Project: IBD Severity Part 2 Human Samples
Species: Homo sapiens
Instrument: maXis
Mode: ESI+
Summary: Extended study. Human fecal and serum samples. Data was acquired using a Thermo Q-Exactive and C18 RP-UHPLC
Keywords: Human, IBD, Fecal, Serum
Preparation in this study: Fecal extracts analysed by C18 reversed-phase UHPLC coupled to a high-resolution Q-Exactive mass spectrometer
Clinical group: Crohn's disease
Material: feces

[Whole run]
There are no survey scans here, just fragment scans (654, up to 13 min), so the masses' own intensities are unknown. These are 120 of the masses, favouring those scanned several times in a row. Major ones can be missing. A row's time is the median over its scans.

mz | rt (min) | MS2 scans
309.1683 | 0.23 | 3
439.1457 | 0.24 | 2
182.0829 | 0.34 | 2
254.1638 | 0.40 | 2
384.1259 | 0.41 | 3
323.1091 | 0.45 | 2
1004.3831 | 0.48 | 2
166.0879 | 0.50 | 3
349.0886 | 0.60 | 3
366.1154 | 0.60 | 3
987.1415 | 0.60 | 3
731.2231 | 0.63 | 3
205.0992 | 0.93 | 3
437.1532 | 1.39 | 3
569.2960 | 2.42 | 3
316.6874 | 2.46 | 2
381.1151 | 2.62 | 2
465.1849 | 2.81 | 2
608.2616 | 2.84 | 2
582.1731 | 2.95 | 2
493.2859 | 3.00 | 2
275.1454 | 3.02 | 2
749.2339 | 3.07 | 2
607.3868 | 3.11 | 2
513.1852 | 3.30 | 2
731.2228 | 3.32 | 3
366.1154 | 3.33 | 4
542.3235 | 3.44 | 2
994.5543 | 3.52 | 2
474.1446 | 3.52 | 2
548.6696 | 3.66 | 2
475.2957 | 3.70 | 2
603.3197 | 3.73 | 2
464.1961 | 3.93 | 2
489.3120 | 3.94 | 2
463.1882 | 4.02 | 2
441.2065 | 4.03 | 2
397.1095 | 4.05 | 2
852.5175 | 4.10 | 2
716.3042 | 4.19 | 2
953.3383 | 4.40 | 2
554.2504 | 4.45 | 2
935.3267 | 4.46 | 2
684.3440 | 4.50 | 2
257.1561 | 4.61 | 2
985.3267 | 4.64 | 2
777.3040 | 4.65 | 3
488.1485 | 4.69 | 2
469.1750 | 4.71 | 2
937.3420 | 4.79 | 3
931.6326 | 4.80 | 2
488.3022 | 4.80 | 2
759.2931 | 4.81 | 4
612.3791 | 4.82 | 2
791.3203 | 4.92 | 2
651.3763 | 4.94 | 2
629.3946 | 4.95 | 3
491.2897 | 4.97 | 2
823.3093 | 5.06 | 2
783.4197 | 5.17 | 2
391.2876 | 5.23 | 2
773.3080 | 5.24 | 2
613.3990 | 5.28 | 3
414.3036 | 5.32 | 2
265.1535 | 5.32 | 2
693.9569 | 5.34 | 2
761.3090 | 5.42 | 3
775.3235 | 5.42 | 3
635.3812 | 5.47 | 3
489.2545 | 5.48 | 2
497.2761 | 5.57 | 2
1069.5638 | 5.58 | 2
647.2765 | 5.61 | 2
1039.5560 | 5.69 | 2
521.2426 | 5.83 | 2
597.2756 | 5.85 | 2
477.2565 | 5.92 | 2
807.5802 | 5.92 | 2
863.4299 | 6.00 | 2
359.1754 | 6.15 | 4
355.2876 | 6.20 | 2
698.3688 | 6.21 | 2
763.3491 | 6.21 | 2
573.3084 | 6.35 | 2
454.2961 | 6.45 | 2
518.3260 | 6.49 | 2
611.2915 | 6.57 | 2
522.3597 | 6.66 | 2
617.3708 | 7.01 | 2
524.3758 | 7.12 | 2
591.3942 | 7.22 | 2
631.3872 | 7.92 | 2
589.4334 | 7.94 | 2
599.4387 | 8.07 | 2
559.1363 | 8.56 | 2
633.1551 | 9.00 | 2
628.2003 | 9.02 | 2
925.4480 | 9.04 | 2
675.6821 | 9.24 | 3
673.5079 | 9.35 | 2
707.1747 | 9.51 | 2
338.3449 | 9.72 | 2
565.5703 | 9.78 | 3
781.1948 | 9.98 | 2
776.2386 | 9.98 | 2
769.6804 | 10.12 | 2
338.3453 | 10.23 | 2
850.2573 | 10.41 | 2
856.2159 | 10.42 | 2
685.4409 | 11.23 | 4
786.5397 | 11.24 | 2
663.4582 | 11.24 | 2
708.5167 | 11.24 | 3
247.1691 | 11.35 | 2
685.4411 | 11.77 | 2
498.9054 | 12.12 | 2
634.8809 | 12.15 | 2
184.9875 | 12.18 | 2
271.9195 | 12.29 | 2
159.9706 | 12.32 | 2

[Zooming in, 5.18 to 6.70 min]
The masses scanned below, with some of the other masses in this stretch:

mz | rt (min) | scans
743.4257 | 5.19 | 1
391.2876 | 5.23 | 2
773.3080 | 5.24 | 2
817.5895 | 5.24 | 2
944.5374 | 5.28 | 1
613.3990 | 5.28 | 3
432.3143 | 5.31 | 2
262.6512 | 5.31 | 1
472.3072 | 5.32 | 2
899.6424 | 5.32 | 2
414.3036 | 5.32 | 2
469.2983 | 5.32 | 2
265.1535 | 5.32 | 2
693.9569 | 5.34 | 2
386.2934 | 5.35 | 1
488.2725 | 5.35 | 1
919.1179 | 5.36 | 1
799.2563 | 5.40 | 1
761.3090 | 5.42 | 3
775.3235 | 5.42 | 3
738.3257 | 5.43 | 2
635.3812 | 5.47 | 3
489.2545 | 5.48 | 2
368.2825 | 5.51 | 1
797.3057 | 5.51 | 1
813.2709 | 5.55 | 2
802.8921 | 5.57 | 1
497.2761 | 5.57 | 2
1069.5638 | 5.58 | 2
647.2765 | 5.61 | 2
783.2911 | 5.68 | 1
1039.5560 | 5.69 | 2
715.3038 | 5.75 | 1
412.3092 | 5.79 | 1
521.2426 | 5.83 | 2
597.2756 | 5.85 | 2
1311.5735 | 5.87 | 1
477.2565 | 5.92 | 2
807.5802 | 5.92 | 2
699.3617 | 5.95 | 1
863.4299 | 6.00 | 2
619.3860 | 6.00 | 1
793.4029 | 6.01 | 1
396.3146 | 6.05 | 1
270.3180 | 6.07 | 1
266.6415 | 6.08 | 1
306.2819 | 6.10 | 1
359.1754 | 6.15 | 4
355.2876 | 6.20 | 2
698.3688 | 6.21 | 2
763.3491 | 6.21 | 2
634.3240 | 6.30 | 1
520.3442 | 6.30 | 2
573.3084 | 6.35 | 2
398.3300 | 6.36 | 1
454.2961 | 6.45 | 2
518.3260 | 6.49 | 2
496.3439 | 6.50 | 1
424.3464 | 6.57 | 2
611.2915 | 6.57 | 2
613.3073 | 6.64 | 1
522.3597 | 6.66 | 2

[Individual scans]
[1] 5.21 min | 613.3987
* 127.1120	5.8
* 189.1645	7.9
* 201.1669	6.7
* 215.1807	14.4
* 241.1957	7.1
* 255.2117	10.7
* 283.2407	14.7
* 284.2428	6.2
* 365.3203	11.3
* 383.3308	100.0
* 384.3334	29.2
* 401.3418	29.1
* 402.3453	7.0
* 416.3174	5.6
[M+H]+ of C33H56O10; a weak lead is cholestane-3,7,12,25-tetrol-3-glucuronide, CC(CCCC(C)(C)O)C1CCC2C3C(O)CC4CC(OC5OC(C(=O)O)C(O)C(O)C5O)CCC4(C)C3CC(O)C12C or something close to it. (p = 0.50).
Structure candidates for C33H56O10 [M+H]+, most likely first:
  0.19 cholestane-3,7,12,25-tetrol-3-glucuronide, CC(CCCC(C)(C)O)C1CCC2C3C(O)CC4CC(OC5OC(C(=O)O)C(O)C(O)C5O)CCC4(C)C3CC(O)C12C
  0.81 something else
Assigned peaks:
  127.1120 C8H15O+
  189.1645 C14H21+
  241.1957 C18H25+
  255.2117 C19H27+
  383.3308 C27H43O+
  401.3418 C27H45O2+

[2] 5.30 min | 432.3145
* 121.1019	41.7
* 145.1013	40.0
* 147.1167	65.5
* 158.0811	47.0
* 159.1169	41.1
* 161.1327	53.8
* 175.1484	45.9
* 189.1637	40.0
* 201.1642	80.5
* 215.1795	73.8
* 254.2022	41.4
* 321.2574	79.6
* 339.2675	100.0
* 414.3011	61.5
Composition C26H42NO4+; not identified further. Possibly formed in the source. (p = 1.00).
Assigned peaks:
  121.1019 C9H13+
  145.1013 C11H13+
  147.1167 C11H15+
  158.0811 C7H12NO3+
  159.1169 C12H15+
  161.1327 C12H17+
  175.1484 C13H19+
  189.1637 C14H21+
  201.1642 C15H21+
  215.1795 C16H23+
  254.2022 C19H26+•
  321.2574 C24H33+
  339.2675 C24H35O+ (loss of C2H7NO3)
  414.3011 C26H40NO3+ (loss of H2O)

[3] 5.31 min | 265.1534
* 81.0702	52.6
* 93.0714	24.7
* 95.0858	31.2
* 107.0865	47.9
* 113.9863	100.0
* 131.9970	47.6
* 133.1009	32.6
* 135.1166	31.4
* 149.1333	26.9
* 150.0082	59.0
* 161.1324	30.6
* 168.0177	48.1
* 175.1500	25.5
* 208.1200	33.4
By mass alone: 161.1324 C12H17+, 135.1166 C10H15+, 133.1009 C10H13+, 95.0858 C7H11+, 81.0702 C6H9+. Formula: undetermined. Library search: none.

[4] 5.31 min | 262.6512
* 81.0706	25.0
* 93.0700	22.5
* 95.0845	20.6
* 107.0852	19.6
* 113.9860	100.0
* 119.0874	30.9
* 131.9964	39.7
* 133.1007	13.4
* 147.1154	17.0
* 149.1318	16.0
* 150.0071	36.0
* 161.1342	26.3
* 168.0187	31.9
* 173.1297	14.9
Formula: undetermined. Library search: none.

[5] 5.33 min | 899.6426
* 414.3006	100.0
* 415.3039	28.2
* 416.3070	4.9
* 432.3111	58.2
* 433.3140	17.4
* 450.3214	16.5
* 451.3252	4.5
Composition C52H87N2O10+; not identified further. (p = 1.00).
Assigned peaks:
  414.3006 C26H40NO3+
  432.3111 C26H42NO4+
  450.3214 C26H44NO5+

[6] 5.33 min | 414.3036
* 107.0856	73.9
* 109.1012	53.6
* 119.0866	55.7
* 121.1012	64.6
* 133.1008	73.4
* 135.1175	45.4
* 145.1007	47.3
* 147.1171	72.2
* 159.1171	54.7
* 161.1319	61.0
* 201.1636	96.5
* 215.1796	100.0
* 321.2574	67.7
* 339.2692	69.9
Composition C26H40NO3+; not identified further. Possibly formed in the source. (p = 1.00).
Assigned peaks:
  107.0856 C8H11+
  109.1012 C8H13+
  119.0866 C9H11+
  121.1012 C9H13+
  133.1008 C10H13+
  135.1175 C10H15+
  145.1007 C11H13+
  147.1171 C11H15+
  159.1171 C12H15+
  161.1319 C12H17+
  201.1636 C15H21+
  215.1796 C16H23+
  321.2574 C24H33+ (loss of C2H7NO3)
  339.2692 C24H35O+ (loss of C2H5NO2)

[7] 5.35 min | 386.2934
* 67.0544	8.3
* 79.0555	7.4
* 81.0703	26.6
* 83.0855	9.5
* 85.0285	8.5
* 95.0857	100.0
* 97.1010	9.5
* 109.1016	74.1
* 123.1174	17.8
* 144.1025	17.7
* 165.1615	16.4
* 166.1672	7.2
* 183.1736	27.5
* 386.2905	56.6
Ion C21H40NO5+, likely [M+H]+ of C21H39NO5; structure open. (p = 0.84).
Assigned peaks:
  67.0544 C5H7+
  81.0703 C6H9+
  83.0855 C6H11+
  85.0285 C4H5O2+
  95.0857 C7H11+
  97.1010 C7H13+
  109.1016 C8H13+
  123.1174 C9H15+
  144.1025 C7H14NO2+
  183.1736 C12H23O+
  386.2905 C21H40NO5+ precursor

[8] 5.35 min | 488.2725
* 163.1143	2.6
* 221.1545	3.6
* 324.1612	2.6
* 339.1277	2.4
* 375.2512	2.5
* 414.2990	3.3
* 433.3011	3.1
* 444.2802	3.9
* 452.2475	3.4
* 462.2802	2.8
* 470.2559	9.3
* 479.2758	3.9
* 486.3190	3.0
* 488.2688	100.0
Precursor loses 2 H2O to 452.2475, CO2 to 444.2802. Formula: undetermined. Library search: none.

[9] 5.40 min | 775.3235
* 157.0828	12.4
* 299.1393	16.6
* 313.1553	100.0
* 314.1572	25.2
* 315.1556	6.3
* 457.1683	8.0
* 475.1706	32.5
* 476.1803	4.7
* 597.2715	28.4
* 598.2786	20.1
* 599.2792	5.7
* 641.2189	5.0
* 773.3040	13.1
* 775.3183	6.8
Ion C40H47N4O12+, likely [M+H]+ of C40H46N4O12; structure open. (p = 0.91).
Assigned peaks:
  299.1393 C17H19N2O3+
  313.1553 C18H21N2O3+
  315.1556 C14H23N2O6+
  475.1706 C23H27N2O9+
  476.1803 C26H26N3O6+
  775.3183 C40H47N4O12+ precursor

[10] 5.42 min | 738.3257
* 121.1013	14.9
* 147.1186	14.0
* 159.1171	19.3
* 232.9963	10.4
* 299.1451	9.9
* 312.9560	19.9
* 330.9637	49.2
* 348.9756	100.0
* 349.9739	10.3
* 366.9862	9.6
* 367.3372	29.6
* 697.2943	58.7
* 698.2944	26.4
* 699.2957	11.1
By mass alone: 159.1171 C12H15+, 121.1013 C9H13+. Formula: undetermined. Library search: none.

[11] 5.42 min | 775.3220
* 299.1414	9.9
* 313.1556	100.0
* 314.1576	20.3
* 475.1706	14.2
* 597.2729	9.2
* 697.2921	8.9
Ion C40H47N4O12+, likely [M+H]+ of C40H46N4O12; structure open. (p = 0.93).
Assigned peaks:
  313.1556 C18H21N2O3+
  475.1706 C23H27N2O9+

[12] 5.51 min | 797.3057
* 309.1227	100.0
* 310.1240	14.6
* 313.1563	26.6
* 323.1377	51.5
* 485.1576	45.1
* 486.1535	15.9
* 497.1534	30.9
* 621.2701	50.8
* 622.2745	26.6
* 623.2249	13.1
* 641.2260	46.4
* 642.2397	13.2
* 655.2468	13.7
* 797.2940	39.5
Tentative composition C40H46N4NaO12+. (p = 0.74).
Assigned peaks:
  309.1227 C18H17N2O3+
  323.1377 C17H20N2NaO3+
  655.2468 C31H40N2NaO12+
  797.2940 C40H46N4NaO12+ precursor

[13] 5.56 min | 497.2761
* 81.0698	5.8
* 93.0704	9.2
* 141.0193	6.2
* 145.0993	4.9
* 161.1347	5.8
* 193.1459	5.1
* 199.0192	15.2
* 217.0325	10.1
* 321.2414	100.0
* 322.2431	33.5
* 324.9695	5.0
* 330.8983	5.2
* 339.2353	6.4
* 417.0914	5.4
Precursor loses C6H8O6 to 321.2414. By mass alone: 93.0704 C7H9+, 81.0698 C6H9+. Formula: undetermined. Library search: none.

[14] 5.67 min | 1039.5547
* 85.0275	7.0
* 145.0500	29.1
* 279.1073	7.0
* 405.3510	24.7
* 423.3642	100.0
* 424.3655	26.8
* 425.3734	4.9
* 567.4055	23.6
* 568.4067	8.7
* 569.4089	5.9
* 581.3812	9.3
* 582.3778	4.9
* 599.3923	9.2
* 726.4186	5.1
[M+H]+ of C53H82O20; probably 3-Rha(1-2)Ara(1-2)GluA-22-DDMP Soyasaponenol B (NMR), CC1=C(O)C(=O)CC(OC2CC(C)(C)CC3C4=CCC5C6(C)CCC(OC7OC(C(=O)O)C(O)C(O)C7OC7OCC(O)C(O)C7OC7OC(C)C(O)C(O)C7O)C(C)(CO)C6CCC5(C)C4(C)CCC23C)O1 or a near isomer. (p = 0.77).
Assigned peaks:
  85.0275 C4H5O2+
  145.0500 C6H9O4+
  279.1073 C11H19O8+
  405.3510 C30H45+
  423.3642 C30H47O+
  599.3923 C36H55O7+

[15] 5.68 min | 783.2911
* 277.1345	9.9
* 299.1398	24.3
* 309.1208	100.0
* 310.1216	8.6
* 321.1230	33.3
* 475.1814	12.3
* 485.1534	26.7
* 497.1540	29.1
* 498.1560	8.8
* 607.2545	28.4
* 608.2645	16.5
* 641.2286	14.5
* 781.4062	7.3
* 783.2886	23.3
[M+Na]+ of C39H44N4O12; a weak lead is C=CC1=C(C)C(=Cc2[nH]c(Cc3[nH]c(C=C4NC(=O)C(C)=C4C=C)c(C)c3CCC(=O)O)c(CCC(=O)OC3C(O)OC(C(=O)O)C(O)C3O)c2C)NC1=O or something close to it. (p = 0.51). Class: Tetrapyrroles and derivatives. This ion alone may not settle the call.
Assigned peaks:
  277.1345 C18H17N2O+
  321.1230 C19H17N2O3+
  783.2886 C39H44N4NaO12+ precursor

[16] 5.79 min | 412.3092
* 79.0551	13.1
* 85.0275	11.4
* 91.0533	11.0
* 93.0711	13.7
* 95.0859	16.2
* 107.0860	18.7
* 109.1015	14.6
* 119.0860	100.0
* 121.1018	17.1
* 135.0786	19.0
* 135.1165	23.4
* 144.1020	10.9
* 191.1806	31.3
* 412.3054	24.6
By mass alone: 144.1020 C7H14NO2+, 135.1165 C10H15+, 121.1018 C9H13+, 119.0860 C9H11+, 109.1015 C8H13+, 107.0860 C8H11+, 95.0859 C7H11+. Formula: undetermined. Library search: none.

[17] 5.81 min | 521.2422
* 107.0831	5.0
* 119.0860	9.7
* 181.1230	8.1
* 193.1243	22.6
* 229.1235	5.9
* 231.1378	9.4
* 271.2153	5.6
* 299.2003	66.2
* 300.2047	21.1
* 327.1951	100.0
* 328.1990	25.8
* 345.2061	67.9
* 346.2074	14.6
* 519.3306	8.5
[M+H]+ of C27H36O10; a weak lead is CCCCCc1cc(O)c2c(c1)OC(C)(C)C1CCC(C(=O)OC3OC(C(=O)O)C(O)C(O)C3O)=CC21 or something close to it. (p = 0.50).
Structure candidates for C27H36O10 [M+H]+, most likely first:
  0.42 CCCCCc1cc(O)c2c(c1)OC(C)(C)C1CCC(C(=O)OC3OC(C(=O)O)C(O)C(O)C3O)=CC21
  0.05 CCCCCc1cc(OC2OC(C(=O)O)C(O)C(O)C2O)c2c(c1)OC(C)(C)C1CCC(C(=O)O)=CC21
  0.53 something else
Assigned peaks:
  119.0860 C9H11+
  181.1230 C11H17O2+
  229.1235 C15H17O2+
  231.1378 C15H19O2+
  299.2003 C20H27O2+
  327.1951 C21H27O3+
  345.2061 C21H29O4+

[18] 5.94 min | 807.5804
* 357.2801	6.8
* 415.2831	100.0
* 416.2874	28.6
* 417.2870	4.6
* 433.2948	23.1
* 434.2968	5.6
Composition C48H80NaO8+; not identified further. (p = 0.97).
Assigned peaks:
  357.2801 C24H37O2+
  433.2948 C26H41O5+

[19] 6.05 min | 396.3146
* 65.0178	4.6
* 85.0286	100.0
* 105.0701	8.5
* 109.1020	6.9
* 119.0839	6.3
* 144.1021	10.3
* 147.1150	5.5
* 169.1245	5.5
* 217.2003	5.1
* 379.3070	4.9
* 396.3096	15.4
Composition C23H42NO4+; not identified further. (p = 1.00). Class: Fatty Acyls.
Assigned peaks:
  85.0286 C4H5O2+
  105.0701 C8H9+
  109.1020 C8H13+
  144.1021 C7H14NO2+
  396.3096 C23H42NO4+ precursor

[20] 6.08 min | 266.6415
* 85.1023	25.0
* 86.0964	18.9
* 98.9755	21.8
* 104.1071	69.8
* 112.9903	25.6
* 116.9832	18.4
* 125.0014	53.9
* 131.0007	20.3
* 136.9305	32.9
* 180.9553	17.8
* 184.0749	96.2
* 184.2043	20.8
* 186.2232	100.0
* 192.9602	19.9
Formula: undetermined. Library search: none.

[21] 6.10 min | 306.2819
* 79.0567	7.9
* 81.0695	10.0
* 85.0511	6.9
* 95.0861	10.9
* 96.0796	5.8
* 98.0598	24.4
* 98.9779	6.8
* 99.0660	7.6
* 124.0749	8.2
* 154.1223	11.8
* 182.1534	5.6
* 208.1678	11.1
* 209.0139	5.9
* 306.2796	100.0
Composition C20H36NO+; not identified further. (p = 0.96).
Assigned peaks:
  81.0695 C6H9+
  95.0861 C7H11+
  98.0598 C5H8NO+
  124.0749 C7H10NO+
  154.1223 C9H16NO+
  182.1534 C11H20NO+
  306.2796 C20H36NO+ precursor

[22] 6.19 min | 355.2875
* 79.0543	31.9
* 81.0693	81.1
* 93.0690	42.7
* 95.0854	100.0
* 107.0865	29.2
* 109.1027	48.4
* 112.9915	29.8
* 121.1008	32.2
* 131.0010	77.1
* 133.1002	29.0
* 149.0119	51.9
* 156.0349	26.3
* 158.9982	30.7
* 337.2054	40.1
Composition C21H39O4+; not identified further.

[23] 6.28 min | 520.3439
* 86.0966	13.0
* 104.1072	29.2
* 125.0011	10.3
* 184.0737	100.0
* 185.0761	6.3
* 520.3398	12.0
[M+H]+ of LPC 18:2, C26H50NO7P (rule-based lipid annotation). Double-bond position and branching are not determined.
Assigned peaks:
  86.0966 C5H12N+
  104.1072 C5H14NO+
  184.0737 C5H15NO4P+
  520.3398 C26H51NO7P+ precursor

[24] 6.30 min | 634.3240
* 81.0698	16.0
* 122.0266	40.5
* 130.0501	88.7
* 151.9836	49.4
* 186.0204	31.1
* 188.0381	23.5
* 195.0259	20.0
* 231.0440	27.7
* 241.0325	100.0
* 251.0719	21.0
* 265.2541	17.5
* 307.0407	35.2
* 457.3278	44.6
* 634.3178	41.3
By mass alone: 130.0501 C5H8NO3+, 81.0698 C6H9+. Formula: undetermined. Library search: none.

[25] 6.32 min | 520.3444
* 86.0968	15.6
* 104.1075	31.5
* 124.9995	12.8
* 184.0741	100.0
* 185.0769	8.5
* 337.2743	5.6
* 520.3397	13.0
Level 3: LPC 18:2 | C26H50NO7P | [M+H]+. The chain is known only by its carbons and double bonds.
Assigned peaks:
  86.0968 C5H12N+
  104.1075 C5H14NO+
  124.9995 C2H6O4P+
  184.0741 C5H15NO4P+
  337.2743 C21H37O3+
  520.3397 C26H51NO7P+ precursor

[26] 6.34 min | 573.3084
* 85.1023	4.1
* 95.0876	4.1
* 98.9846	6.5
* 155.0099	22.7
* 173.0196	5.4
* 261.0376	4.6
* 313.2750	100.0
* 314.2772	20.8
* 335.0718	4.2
Probably LPI 16:0, C25H49O12P, as [M+H]+. (p = 0.89).
Assigned peaks:
  98.9846 H4O4P+
  155.0099 C3H8O5P+
  261.0376 C6H14O9P+
  313.2750 C19H37O3+

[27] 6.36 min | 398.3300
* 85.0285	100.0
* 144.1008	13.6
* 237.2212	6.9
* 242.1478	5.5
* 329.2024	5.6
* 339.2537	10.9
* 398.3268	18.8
[M+H]+ of CAR 16:1, C23H43NO4 (rule-based lipid annotation). The chain is known only by its carbons and double bonds.
Assigned peaks:
  85.0285 C4H5O2+
  237.2212 C16H29O+
  339.2537 C20H35O4+ (loss of C3H9N)
  398.3268 C23H44NO4+ precursor

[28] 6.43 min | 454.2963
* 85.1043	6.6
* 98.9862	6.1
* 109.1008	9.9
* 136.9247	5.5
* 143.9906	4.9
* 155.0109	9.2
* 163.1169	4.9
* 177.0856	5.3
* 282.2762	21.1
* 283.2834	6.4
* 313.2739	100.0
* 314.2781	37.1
lysophosphatidylethanolamine; LPE 16:0; C21H44NO7P; [M+H]+.
Assigned peaks:
  109.1008 C8H13+
  155.0109 C3H8O5P+
  313.2739 C19H37O3+

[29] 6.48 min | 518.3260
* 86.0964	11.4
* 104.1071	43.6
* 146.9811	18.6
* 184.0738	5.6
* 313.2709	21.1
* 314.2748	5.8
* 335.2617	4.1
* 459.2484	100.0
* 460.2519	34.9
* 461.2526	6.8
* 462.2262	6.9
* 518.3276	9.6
Lipid LPC 16:0 (C24H50NO7P, [M+Na]+); chains and positions are not fixed. (p = 0.96).
Assigned peaks:
  86.0964 C5H12N+
  104.1071 C5H14NO+
  146.9811 C2H5NaO4P+
  459.2484 C21H41NaO7P+ (loss of C3H9N)
  518.3276 C24H50NNaO7P+ precursor

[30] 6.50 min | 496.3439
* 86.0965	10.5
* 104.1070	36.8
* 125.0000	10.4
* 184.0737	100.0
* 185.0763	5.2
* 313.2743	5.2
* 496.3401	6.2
Elutes with scan 29, and together they fit one molecule, C24H50NO7P, as [M+Na]+ there and [M+H]+ here. lysophosphatidylcholine; LPC 16:0; C24H50NO7P; [M+H]+. The spectrum gives chain length, not branching or attachment site.
Assigned peaks:
  86.0965 C5H12N+
  104.1070 C5H14NO+
  125.0000 C2H6O4P+
  184.0737 C5H15NO4P+
  313.2743 C19H37O3+
  496.3401 C24H51NO7P+ precursor

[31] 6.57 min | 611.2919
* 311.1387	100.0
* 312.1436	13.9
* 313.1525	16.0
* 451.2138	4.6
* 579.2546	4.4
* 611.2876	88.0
Ion C35H39N4O6+, likely [M+H]+ of C35H38N4O6; structure open. (p = 0.96). Class: Tetrapyrroles and derivatives.
Assigned peaks:
  311.1387 C18H19N2O3+
  313.1525 C15H23NO6+•
  611.2876 C35H39N4O6+ precursor

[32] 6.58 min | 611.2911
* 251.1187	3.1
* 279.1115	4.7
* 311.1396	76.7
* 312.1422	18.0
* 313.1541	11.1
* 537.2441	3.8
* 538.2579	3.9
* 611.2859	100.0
Ion C35H39N4O6+, likely [M+H]+ of C35H38N4O6; structure open. (p = 0.95).
Assigned peaks:
  251.1187 C16H15N2O+
  311.1396 C18H19N2O3+
  313.1541 C18H21N2O3+
  611.2859 C35H39N4O6+ precursor

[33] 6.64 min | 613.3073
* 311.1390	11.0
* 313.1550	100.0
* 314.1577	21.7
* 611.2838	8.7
[M+H]+ of C35H40N4O6; a weak lead is C=CC1=C(C)C(=Cc2[nH]c(Cc3[nH]c(C=C4NC(=O)C(C=C)=C4C)c(C)c3CCC(=O)OC)c(CCC(=O)OC)c2C)NC1=O or something close to it. (p = 0.50).
Assigned peaks:
  311.1390 C18H19N2O3+
  313.1550 C18H21N2O3+

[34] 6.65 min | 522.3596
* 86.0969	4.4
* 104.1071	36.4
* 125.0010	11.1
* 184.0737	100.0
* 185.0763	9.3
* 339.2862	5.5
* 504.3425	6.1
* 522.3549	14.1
LPC 18:1, C26H52NO7P, [M+H]+; lysophosphatidylcholine by its class-specific fragments. Double-bond position and branching are not determined.
Assigned peaks:
  86.0969 C5H12N+
  104.1071 C5H14NO+
  184.0737 C5H15NO4P+
  522.3549 C26H53NO7P+ precursor

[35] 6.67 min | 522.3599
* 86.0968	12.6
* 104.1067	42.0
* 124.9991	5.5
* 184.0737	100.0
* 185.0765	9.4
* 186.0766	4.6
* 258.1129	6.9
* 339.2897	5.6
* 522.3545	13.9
LPC 18:1, C26H52NO7P, [M+H]+; lysophosphatidylcholine by its class-specific fragments.
Assigned peaks:
  86.0968 C5H12N+
  104.1067 C5H14NO+
  124.9991 C2H6O4P+
  184.0737 C5H15NO4P+
  339.2897 C21H39O3+
  522.3545 C26H53NO7P+ precursor

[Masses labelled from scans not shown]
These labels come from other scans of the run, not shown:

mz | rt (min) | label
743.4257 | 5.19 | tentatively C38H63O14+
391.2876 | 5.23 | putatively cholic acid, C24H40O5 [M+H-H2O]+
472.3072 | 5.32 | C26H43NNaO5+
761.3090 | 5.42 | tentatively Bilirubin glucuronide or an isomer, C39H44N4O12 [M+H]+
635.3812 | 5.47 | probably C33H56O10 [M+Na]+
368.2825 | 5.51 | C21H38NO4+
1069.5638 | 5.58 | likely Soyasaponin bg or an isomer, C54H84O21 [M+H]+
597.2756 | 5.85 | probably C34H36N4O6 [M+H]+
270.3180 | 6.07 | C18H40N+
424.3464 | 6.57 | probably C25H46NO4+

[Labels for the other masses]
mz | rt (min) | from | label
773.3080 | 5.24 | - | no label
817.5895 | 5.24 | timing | probably [2M+H]+ of the molecule that gives 391.2876 (putatively cholic acid)
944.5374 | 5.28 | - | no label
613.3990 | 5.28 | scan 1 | tentatively cholestane-3,7,12,25-tetrol-3-glucuronide or an isomer, C33H56O10 [M+H]+
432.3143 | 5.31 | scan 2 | C26H42NO4+
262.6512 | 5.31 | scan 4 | no label
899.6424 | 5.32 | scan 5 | C52H87N2O10+
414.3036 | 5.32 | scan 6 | C26H40NO3+
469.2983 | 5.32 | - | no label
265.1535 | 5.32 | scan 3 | no label
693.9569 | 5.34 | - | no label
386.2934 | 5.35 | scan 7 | probably C21H39NO5 [M+H]+
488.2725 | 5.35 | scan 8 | no label
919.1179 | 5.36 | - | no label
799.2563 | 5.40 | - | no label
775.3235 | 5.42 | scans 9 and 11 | probably C40H46N4O12 [M+H]+
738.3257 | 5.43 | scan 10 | no label
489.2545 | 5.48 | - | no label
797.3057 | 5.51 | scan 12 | tentatively C40H46N4NaO12+
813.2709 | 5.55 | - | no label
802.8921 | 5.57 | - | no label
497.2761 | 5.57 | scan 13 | no label
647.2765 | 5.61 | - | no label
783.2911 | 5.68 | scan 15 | tentatively C=CC1=C(C)C(=Cc2[nH]c(Cc3[nH]c(C=C4NC(=O)C(C)=C4C=C)c(C)c3CCC(=O)O)c(CCC(=O)OC3C(O)OC(C(=O)O)C(O)C3O)c2C)NC1=O or an isomer, C39H44N4O12 [M+Na]+
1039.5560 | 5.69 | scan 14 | likely 3-Rha(1-2)Ara(1-2)GluA-22-DDMP Soyasaponenol B (NMR) or an isomer, C53H82O20 [M+H]+
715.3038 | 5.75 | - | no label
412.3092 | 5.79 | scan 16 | no label
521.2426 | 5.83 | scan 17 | tentatively CCCCCc1cc(O)c2c(c1)OC(C)(C)C1CCC(C(=O)OC3OC(C(=O)O)C(O)C(O)C3O)=CC21 or an isomer, C27H36O10 [M+H]+
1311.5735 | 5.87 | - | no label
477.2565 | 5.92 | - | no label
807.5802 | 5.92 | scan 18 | C48H80NaO8+
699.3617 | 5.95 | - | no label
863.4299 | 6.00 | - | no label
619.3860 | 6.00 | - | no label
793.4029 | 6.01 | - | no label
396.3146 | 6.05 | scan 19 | C23H42NO4+
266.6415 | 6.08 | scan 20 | no label
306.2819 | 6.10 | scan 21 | C20H36NO+
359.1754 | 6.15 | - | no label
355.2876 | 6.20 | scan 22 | probably C21H39O4+
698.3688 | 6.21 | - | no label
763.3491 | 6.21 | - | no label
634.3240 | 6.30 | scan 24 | no label
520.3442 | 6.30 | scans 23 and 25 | LPC 18:2, C26H50NO7P [M+H]+
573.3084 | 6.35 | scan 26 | likely LPI 16:0, C25H49O12P [M+H]+
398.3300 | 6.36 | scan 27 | CAR 16:1, C23H43NO4 [M+H]+
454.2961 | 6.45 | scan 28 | LPE 16:0, C21H44NO7P [M+H]+
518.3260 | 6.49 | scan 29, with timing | probably [M+Na]+ of the molecule that gives 496.3439 (LPC 16:0)
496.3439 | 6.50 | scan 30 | LPC 16:0, C24H50NO7P [M+H]+
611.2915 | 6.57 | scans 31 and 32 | probably C35H38N4O6 [M+H]+
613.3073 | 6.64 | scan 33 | tentatively C=CC1=C(C)C(=Cc2[nH]c(Cc3[nH]c(C=C4NC(=O)C(C=C)=C4C)c(C)c3CCC(=O)OC)c(CCC(=O)OC)c2C)NC1=O or an isomer, C35H40N4O6 [M+H]+
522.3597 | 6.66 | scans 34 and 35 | LPC 18:1, C26H52NO7P [M+H]+

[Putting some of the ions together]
- At 5.23 min, 2 masses probably come from one molecule, putatively cholic acid (C24H40O5): 391.2876 [M+H-H2O]+ and 817.5895 [2M+H]+.
- At 6.50 min, 2 masses probably come from one molecule, LPC 16:0 (C24H50NO7P): 496.3439 [M+H]+ and 518.3260 [M+Na]+.